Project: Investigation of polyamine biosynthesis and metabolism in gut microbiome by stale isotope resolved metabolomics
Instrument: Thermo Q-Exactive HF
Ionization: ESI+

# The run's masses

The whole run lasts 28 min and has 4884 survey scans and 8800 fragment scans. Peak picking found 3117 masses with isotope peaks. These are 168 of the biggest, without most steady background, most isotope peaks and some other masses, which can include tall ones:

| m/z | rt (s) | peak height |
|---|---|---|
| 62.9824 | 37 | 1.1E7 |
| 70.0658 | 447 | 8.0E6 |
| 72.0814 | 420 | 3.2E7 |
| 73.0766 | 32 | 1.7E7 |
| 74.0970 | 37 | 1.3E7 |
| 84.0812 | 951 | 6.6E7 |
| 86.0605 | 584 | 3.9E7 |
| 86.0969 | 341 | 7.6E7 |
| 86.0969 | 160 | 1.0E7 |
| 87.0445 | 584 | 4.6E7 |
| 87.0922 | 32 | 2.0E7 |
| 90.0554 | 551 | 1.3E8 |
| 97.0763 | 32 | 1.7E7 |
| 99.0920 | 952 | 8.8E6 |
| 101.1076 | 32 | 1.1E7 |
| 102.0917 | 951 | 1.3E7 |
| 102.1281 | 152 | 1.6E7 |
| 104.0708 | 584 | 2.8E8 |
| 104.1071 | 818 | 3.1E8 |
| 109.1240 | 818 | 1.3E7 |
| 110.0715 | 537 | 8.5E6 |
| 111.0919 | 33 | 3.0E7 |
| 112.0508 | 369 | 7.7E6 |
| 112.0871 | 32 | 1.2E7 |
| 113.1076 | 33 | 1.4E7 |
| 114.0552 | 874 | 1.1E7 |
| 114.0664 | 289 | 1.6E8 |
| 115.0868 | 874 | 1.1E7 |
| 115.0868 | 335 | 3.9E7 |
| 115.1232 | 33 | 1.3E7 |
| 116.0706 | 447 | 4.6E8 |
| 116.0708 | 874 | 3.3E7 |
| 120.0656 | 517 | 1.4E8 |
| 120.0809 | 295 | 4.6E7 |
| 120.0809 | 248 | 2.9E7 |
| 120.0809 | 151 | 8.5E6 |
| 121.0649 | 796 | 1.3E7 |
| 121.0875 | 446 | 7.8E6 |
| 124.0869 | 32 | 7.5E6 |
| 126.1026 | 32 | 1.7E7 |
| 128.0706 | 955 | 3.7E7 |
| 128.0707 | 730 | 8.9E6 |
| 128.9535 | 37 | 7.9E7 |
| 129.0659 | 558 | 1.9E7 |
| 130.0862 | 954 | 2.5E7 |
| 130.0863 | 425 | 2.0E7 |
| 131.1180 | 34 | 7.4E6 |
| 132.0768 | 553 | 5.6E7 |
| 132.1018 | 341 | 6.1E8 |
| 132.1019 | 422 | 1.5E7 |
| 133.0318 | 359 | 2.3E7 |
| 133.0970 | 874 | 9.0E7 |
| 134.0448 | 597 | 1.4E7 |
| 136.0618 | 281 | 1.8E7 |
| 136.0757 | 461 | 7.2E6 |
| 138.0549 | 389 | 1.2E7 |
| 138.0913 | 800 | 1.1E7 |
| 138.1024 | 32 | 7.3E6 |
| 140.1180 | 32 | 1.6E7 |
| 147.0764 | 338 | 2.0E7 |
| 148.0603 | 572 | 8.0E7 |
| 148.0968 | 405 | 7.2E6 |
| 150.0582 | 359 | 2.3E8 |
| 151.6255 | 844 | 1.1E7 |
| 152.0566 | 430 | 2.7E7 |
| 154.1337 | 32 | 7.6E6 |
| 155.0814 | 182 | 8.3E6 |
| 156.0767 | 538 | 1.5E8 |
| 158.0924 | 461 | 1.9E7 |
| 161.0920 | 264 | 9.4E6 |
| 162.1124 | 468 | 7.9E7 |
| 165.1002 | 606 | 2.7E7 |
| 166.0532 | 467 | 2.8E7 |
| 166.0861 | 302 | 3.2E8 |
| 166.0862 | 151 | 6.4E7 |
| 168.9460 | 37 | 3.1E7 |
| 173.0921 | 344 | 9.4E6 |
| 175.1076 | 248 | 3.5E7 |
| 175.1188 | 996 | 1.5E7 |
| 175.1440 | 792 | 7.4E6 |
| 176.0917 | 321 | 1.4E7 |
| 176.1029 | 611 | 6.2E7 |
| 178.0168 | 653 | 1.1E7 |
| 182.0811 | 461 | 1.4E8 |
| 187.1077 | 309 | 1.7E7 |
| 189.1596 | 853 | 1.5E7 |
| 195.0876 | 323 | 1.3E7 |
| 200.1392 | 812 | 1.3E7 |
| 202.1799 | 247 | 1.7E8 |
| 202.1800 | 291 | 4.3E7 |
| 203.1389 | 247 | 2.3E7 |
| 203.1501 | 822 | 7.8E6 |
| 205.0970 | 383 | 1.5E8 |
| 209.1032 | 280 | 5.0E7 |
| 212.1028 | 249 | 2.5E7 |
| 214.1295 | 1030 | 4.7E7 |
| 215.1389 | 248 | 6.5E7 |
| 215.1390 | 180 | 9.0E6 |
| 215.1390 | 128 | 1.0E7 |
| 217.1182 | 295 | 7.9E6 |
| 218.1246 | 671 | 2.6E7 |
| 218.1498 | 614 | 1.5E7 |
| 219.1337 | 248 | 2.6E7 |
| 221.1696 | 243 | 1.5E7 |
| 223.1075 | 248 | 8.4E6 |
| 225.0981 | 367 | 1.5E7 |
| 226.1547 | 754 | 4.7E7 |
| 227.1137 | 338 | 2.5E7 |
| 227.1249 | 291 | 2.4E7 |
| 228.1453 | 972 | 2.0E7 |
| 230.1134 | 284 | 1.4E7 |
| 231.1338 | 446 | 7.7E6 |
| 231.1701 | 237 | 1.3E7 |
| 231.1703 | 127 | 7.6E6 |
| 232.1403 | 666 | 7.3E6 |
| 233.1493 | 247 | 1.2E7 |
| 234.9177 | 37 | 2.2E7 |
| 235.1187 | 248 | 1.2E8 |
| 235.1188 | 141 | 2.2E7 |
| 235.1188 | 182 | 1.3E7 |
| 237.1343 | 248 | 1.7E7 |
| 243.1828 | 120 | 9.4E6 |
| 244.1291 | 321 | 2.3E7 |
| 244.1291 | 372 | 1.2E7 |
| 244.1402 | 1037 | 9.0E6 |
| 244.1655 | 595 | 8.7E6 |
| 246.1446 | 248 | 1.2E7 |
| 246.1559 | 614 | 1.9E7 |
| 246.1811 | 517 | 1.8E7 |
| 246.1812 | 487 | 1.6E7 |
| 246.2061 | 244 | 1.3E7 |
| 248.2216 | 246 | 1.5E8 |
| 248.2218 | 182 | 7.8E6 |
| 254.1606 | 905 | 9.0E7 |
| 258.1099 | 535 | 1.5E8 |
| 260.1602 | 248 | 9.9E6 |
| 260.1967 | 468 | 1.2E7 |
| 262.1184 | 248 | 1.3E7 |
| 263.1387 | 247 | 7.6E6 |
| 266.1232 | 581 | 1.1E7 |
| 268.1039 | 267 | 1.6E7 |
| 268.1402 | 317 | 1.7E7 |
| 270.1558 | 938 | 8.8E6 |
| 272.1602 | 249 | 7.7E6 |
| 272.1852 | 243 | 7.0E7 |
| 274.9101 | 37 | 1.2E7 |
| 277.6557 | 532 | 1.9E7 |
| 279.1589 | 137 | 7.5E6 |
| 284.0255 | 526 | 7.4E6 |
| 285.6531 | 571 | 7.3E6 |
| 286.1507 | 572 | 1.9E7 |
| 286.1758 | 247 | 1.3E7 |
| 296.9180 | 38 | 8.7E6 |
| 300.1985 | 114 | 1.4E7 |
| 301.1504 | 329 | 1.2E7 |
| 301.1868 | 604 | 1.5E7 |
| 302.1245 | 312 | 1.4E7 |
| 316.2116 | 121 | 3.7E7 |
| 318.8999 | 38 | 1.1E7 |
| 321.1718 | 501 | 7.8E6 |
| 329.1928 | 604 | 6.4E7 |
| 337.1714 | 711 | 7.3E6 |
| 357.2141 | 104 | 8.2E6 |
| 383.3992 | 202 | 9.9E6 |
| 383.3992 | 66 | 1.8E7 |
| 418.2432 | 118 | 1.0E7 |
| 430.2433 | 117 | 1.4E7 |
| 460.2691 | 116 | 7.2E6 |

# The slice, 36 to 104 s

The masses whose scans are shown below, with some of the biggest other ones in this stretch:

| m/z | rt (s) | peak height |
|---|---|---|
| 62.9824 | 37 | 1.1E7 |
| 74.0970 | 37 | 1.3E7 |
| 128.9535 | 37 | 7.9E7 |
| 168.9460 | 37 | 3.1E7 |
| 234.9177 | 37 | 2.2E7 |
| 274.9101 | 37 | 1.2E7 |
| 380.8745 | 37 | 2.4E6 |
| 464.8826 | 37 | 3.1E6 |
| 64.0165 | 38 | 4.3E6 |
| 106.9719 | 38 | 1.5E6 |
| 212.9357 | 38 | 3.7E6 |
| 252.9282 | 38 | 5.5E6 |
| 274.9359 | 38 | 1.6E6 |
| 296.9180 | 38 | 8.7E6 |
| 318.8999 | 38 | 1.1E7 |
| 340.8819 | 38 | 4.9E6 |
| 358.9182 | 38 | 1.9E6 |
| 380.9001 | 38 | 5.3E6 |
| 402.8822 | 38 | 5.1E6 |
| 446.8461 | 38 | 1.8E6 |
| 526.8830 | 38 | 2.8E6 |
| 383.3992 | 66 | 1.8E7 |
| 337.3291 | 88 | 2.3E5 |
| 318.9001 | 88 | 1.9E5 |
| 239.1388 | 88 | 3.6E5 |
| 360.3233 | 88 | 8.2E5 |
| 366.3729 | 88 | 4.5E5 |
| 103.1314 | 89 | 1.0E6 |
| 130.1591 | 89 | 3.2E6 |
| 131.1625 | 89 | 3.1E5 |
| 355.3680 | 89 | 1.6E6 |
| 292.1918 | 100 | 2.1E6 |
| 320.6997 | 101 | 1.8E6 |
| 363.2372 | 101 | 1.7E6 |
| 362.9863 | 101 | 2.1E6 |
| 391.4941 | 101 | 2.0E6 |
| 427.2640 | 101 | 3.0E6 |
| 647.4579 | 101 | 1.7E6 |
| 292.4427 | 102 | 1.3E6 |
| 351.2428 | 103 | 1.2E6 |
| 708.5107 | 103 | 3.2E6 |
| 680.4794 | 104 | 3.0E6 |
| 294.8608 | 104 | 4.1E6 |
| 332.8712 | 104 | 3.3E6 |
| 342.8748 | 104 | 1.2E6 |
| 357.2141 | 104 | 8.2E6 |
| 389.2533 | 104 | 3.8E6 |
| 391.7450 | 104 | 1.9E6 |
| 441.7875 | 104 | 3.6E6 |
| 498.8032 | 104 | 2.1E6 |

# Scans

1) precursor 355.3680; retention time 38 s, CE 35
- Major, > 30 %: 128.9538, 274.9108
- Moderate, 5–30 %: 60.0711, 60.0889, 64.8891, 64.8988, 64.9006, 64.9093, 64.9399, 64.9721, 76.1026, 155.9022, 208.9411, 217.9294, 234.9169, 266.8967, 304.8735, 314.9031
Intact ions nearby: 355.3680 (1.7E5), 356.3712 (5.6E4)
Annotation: Ion formula probably C22H47N2O+. A better scan would help confirm this. Much of the strong signal is not assigned to this ion.

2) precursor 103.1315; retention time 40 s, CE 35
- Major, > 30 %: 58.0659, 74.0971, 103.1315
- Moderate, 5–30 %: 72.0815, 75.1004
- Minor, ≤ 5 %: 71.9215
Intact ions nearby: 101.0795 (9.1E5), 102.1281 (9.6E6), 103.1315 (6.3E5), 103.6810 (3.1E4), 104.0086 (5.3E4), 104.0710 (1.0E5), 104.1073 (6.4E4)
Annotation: Unassigned.

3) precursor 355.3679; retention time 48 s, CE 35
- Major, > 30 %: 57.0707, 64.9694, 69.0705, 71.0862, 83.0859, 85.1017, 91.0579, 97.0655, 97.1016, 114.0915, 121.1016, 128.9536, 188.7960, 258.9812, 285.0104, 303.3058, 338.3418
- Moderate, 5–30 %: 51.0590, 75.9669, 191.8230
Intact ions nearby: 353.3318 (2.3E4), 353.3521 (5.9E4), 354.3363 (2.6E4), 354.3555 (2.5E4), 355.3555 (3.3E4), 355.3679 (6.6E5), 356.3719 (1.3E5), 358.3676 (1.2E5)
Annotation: Ion formula probably C22H47N2O+. Confidence 0.87.
Fragment ions: 57.0707 C4H9+ | 69.0705 C5H9+ | 71.0862 C5H11+ | 83.0859 C6H11+ | 85.1017 C6H13+ | 97.0655 C6H9O+ | 97.1016 C7H13+ | 114.0915 C6H12NO+ | 121.1016 C9H13+ | 338.3418 C22H44NO+ (loss of NH3)

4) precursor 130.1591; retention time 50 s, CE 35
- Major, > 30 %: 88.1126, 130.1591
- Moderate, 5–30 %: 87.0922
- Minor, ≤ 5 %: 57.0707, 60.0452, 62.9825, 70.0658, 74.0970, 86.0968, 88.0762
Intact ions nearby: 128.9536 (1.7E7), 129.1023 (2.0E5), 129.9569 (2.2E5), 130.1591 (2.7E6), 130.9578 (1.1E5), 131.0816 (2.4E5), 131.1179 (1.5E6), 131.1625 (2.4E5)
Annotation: The ion is C8H20N+. Confidence 1.00.
Fragment ions: 57.0707 C4H9+ (loss of C4H11N) | 74.0970 C4H12N+ (loss of C4H8) | 88.1126 C5H14N+ (loss of C3H6) | 130.1591 C8H20N+ (precursor)

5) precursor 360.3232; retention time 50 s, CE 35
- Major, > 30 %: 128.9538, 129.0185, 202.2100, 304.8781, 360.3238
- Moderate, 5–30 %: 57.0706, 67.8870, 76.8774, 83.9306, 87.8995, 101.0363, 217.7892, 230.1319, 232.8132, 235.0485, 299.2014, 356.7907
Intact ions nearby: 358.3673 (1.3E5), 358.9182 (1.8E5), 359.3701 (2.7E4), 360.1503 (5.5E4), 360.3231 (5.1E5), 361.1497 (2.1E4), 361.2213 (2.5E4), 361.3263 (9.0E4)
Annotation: The ion is C22H43NNaO+. This ion alone may not settle the call. Much of the strong signal is not assigned to this ion.

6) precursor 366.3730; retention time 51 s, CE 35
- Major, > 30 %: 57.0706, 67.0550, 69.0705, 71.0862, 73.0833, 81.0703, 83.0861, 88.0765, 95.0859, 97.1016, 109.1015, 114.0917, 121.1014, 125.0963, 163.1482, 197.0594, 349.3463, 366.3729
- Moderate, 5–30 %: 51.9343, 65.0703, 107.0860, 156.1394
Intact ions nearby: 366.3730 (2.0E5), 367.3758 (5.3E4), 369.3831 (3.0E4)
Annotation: Likely the lipid FA 24:1 amide (C24H47NO, [M+H]+). Confidence 0.71.
Fragment ions: 57.0706 C4H9+ | 67.0550 C5H7+ | 69.0705 C5H9+ | 71.0862 C5H11+ | 81.0703 C6H9+ | 83.0861 C6H11+ | 88.0765 C4H10NO+ | 95.0859 C7H11+ | 97.1016 C7H13+ | 107.0860 C8H11+ | 109.1015 C8H13+ | 114.0917 C6H12NO+ | 121.1014 C9H13+ | 125.0963 C8H13O+ | 156.1394 C9H18NO+ | 163.1482 C12H19+ | 349.3463 C24H45O+ (loss of NH3) | 366.3729 C24H48NO+ (precursor)

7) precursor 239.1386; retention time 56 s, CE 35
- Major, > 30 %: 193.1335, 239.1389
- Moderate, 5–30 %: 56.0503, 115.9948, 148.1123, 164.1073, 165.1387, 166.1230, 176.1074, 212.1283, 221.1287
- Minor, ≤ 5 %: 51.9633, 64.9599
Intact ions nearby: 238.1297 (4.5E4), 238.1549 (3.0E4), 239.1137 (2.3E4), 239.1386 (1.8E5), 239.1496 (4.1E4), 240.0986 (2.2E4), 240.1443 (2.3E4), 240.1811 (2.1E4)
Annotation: The ion is C12H19N2O3+. Confidence 0.98. Class: Carboxylic acids and derivatives.
Fragment ions: 56.0503 C3H6N+ | 148.1123 C10H14N+ (loss of C2H5NO3) | 164.1073 C10H14NO+ (loss of C2H5NO2) | 165.1387 C10H17N2+ (loss of C2H2O3) | 166.1230 C10H16NO+ (loss of C2H3NO2) | 176.1074 C11H14NO+ (loss of CH5NO2) | 193.1335 C11H17N2O+ (loss of CH2O2) | 212.1283 C11H18NO3+ (loss of HCN) | 221.1287 C12H17N2O2+ (loss of H2O) | 239.1389 C12H19N2O3+ (precursor)

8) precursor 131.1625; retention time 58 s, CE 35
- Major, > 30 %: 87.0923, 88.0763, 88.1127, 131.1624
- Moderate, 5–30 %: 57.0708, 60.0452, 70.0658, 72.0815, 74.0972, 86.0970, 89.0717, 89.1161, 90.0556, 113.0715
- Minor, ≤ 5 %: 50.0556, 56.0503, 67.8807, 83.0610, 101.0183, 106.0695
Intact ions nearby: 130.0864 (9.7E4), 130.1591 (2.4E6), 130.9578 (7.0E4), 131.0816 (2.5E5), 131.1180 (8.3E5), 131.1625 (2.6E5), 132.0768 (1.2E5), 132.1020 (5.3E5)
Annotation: The ion is C8H20N+. The selected precursor is its M+1 isotope peak. The spectrum may be mixed.

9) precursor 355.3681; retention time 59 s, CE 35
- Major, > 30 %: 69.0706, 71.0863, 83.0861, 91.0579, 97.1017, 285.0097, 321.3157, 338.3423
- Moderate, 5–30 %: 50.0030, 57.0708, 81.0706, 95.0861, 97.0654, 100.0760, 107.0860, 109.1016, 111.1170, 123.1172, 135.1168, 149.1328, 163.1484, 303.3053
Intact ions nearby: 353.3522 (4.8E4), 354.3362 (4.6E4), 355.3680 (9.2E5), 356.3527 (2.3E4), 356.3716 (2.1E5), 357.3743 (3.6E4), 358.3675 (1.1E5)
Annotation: The ion is C22H47N2O+. Confidence 1.00.
Fragment ions: 57.0708 C4H9+ | 69.0706 C5H9+ | 71.0863 C5H11+ | 81.0706 C6H9+ | 83.0861 C6H11+ | 95.0861 C7H11+ | 97.0654 C6H9O+ | 97.1017 C7H13+ | 100.0760 C5H10NO+ | 107.0860 C8H11+ | 109.1016 C8H13+ | 111.1170 C8H15+ | 123.1172 C9H15+ | 135.1168 C10H15+ | 149.1328 C11H17+ | 163.1484 C12H19+ | 338.3423 C22H44NO+ (loss of NH3)

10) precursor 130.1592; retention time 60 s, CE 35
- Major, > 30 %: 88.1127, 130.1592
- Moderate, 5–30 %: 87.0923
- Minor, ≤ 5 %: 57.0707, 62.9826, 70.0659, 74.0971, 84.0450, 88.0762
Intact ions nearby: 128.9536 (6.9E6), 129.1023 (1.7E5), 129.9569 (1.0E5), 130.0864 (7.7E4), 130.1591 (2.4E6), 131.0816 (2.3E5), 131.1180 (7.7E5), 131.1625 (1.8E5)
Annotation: The ion is C8H20N+. Confidence 1.00. Class: Organonitrogen compounds.
Fragment ions: 57.0707 C4H9+ (loss of C4H11N) | 74.0971 C4H12N+ (loss of C4H8) | 88.1127 C5H14N+ (loss of C3H6) | 130.1592 C8H20N+ (precursor)

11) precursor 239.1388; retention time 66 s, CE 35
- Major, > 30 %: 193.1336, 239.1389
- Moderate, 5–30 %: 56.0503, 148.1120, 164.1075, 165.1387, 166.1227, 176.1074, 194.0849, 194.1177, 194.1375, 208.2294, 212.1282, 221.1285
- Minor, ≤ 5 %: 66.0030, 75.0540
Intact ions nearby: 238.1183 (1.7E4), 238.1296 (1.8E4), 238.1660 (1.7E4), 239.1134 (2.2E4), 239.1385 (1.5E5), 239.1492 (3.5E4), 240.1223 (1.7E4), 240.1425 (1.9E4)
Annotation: The ion is C12H19N2O3+. Confidence 0.98.
Fragment ions: 56.0503 C3H6N+ | 148.1120 C10H14N+ (loss of C2H5NO3) | 164.1075 C10H14NO+ (loss of C2H5NO2) | 165.1387 C10H17N2+ (loss of C2H2O3) | 166.1227 C10H16NO+ (loss of C2H3NO2) | 176.1074 C11H14NO+ (loss of CH5NO2) | 193.1336 C11H17N2O+ (loss of CH2O2) | 194.1177 C11H16NO2+ (loss of CH3NO) | 212.1282 C11H18NO3+ (loss of HCN) | 221.1285 C12H17N2O2+ (loss of H2O) | 239.1389 C12H19N2O3+ (precursor)

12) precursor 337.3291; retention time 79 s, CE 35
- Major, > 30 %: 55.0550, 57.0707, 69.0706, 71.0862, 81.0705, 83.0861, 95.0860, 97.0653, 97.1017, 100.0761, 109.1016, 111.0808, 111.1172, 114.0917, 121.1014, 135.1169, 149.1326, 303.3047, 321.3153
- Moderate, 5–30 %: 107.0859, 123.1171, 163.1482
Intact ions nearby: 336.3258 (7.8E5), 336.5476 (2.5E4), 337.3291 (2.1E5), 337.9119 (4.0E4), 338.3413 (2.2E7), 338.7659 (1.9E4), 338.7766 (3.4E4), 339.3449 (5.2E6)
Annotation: By mass alone: 135.1169 C10H15+, 123.1171 C9H15+, 121.1014 C9H13+, 114.0917 C6H12NO+, 111.1172 C8H15+, 111.0808 C7H11O+, 109.1016 C8H13+, 107.0859 C8H11+, 100.0761 C5H10NO+, 97.1017 C7H13+, 97.0653 C6H9O+, 95.0860 C7H11+, 83.0861 C6H11+, 81.0705 C6H9+, 71.0862 C5H11+, 69.0706 C5H9+.

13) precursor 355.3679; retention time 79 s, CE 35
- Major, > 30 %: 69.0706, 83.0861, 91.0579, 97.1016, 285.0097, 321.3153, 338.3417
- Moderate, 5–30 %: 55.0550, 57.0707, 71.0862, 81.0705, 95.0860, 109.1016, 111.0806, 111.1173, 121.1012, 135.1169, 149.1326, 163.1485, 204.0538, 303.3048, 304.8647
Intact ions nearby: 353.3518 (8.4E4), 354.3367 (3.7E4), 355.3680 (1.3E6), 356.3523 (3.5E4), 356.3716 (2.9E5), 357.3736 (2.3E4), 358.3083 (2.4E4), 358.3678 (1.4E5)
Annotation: Ion C22H47N2O+, likely [M+NH4]+ of C22H43NO; structure open. Confidence 0.77.
Fragment ions: 55.0550 C4H7+ | 57.0707 C4H9+ | 69.0706 C5H9+ | 71.0862 C5H11+ | 81.0705 C6H9+ | 83.0861 C6H11+ | 95.0860 C7H11+ | 97.1016 C7H13+ | 109.1016 C8H13+ | 111.0806 C7H11O+ | 111.1173 C8H15+ | 121.1012 C9H13+ | 135.1169 C10H15+ | 149.1326 C11H17+ | 163.1485 C12H19+ | 338.3417 C22H44NO+ (loss of NH3)

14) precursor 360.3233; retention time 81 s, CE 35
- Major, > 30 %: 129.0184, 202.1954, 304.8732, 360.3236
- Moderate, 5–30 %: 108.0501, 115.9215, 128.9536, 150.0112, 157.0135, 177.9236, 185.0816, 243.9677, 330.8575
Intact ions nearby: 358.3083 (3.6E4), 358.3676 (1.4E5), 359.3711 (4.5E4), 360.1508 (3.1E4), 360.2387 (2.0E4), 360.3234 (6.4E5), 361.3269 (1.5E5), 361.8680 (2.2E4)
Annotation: The ion is C22H43NNaO+. This ion alone may not settle the call.

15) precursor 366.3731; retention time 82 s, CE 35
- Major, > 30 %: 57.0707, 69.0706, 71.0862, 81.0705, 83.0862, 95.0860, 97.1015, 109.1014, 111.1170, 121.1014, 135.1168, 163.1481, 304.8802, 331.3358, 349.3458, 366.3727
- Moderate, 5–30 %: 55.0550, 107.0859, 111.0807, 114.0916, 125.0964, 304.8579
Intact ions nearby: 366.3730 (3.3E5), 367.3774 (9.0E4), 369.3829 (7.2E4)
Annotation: Tentatively the lipid FA 24:1 amide (C24H47NO, [M+H]+). Confidence 0.56.
Fragment ions: 55.0550 C4H7+ | 57.0707 C4H9+ | 69.0706 C5H9+ | 71.0862 C5H11+ | 81.0705 C6H9+ | 83.0862 C6H11+ | 95.0860 C7H11+ | 97.1015 C7H13+ | 107.0859 C8H11+ | 109.1014 C8H13+ | 111.0807 C7H11O+ | 111.1170 C8H15+ | 114.0916 C6H12NO+ | 121.1014 C9H13+ | 125.0964 C8H13O+ | 135.1168 C10H15+ | 163.1481 C12H19+ | 331.3358 C24H43+ (loss of H2O + NH3) | 366.3727 C24H48NO+ (precursor)

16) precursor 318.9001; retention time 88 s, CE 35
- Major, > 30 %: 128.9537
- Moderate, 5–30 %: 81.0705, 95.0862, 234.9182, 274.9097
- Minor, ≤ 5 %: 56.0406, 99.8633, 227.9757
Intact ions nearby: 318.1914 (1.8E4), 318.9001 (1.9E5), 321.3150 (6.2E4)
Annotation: By mass alone: 95.0862 C7H11+, 81.0705 C6H9+.

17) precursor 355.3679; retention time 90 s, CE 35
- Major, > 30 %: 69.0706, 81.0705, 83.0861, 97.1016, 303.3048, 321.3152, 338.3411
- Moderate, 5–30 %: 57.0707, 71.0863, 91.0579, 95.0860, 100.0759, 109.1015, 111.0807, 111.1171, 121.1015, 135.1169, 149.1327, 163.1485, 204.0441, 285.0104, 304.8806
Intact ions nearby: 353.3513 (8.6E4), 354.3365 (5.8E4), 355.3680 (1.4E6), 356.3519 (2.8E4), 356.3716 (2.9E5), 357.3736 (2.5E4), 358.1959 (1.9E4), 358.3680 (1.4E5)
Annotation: The ion is C22H47N2O+. Confidence 0.98.
Fragment ions: 57.0707 C4H9+ | 69.0706 C5H9+ | 71.0863 C5H11+ | 81.0705 C6H9+ | 83.0861 C6H11+ | 95.0860 C7H11+ | 97.1016 C7H13+ | 100.0759 C5H10NO+ | 109.1015 C8H13+ | 111.0807 C7H11O+ | 111.1171 C8H15+ | 121.1015 C9H13+ | 135.1169 C10H15+ | 149.1327 C11H17+ | 163.1485 C12H19+

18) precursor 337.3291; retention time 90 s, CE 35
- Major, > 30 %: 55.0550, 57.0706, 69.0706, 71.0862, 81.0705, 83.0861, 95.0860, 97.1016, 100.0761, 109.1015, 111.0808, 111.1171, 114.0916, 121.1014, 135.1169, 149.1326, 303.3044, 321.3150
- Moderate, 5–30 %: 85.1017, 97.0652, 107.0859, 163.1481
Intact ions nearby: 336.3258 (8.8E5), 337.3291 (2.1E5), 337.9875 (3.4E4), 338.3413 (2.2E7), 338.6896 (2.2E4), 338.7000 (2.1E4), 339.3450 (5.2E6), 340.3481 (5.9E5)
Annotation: By mass alone: 135.1169 C10H15+, 121.1014 C9H13+, 114.0916 C6H12NO+, 111.1171 C8H15+, 111.0808 C7H11O+, 109.1015 C8H13+, 107.0859 C8H11+, 100.0761 C5H10NO+, 97.1016 C7H13+, 97.0652 C6H9O+, 95.0860 C7H11+, 85.1017 C6H13+, 83.0861 C6H11+, 81.0705 C6H9+, 71.0862 C5H11+, 69.0706 C5H9+.

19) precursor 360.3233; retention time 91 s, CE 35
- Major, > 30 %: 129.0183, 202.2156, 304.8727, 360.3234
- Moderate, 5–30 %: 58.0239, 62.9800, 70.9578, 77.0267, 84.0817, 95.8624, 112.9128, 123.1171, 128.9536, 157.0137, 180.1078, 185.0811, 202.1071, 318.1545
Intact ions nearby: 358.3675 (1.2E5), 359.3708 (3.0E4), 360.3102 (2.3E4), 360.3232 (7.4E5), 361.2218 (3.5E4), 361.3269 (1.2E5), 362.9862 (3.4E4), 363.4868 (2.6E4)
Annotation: The ion is C22H43NNaO+. This ion alone may not settle the call.

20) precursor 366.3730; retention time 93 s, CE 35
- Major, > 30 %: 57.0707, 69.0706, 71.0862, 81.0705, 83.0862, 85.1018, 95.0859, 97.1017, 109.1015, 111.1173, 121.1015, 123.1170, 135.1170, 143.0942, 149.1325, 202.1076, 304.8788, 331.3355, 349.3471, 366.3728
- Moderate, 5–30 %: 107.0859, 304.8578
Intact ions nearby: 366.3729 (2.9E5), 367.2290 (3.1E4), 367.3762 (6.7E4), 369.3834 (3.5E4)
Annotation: Ion C24H48NO+, likely [M+H]+ of C24H47NO; structure open. Confidence 0.92. Class: Fatty Acyls.
Fragment ions: 57.0707 C4H9+ | 69.0706 C5H9+ | 71.0862 C5H11+ | 81.0705 C6H9+ | 83.0862 C6H11+ | 85.1018 C6H13+ | 95.0859 C7H11+ | 97.1017 C7H13+ | 107.0859 C8H11+ | 109.1015 C8H13+ | 111.1173 C8H15+ | 121.1015 C9H13+ | 123.1170 C9H15+ | 135.1170 C10H15+ | 149.1325 C11H17+ | 349.3471 C24H45O+ (loss of NH3) | 366.3728 C24H48NO+ (precursor)

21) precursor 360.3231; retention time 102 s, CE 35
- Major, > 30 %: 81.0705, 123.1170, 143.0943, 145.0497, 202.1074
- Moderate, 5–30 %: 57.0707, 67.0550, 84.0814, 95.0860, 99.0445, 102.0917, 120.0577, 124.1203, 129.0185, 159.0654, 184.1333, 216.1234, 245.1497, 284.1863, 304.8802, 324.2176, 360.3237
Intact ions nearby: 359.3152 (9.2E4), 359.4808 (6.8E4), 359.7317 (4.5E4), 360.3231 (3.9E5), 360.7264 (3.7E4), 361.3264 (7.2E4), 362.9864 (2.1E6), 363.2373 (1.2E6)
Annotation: The ion is C22H43NNaO+. This ion alone may not settle the call.

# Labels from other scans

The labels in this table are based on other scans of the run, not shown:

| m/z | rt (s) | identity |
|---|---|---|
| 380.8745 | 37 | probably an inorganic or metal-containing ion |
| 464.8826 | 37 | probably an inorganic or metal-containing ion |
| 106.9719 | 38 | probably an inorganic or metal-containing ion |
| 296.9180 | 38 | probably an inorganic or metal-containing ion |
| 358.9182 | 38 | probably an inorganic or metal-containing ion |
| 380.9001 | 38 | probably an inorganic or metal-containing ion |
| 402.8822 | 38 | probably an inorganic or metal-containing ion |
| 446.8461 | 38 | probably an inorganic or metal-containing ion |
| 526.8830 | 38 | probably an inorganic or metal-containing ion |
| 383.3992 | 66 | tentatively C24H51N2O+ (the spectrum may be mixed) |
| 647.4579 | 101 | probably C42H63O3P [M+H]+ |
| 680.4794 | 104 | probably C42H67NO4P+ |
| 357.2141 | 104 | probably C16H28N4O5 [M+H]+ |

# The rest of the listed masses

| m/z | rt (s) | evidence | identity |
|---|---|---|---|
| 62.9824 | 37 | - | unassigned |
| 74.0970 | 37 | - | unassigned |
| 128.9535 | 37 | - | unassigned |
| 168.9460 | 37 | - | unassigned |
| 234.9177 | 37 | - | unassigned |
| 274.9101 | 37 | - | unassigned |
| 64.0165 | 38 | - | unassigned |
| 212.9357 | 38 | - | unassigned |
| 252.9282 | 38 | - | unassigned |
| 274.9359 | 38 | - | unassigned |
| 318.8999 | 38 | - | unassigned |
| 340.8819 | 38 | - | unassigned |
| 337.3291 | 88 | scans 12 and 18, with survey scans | probably an isotope peak of 336.3258 |
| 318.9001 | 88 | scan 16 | unassigned |
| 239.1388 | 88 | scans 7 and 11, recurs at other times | C12H19N2O3+ (perhaps background, or a peak's tail) |
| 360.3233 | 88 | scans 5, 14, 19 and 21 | probably C22H43NNaO+ (the spectrum may be mixed) |
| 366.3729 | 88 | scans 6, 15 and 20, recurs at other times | likely FA 24:1 amide, C24H47NO [M+H]+, usually a lab contaminant (perhaps background, or a peak's tail) |
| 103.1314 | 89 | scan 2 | unassigned |
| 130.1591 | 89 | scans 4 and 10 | C8H20N+ |
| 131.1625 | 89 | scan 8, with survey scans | probably an isotope peak of 130.1591 |
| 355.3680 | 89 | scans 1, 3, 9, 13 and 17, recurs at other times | probably C22H43NO [M+NH4]+ (perhaps background, or a peak's tail) |
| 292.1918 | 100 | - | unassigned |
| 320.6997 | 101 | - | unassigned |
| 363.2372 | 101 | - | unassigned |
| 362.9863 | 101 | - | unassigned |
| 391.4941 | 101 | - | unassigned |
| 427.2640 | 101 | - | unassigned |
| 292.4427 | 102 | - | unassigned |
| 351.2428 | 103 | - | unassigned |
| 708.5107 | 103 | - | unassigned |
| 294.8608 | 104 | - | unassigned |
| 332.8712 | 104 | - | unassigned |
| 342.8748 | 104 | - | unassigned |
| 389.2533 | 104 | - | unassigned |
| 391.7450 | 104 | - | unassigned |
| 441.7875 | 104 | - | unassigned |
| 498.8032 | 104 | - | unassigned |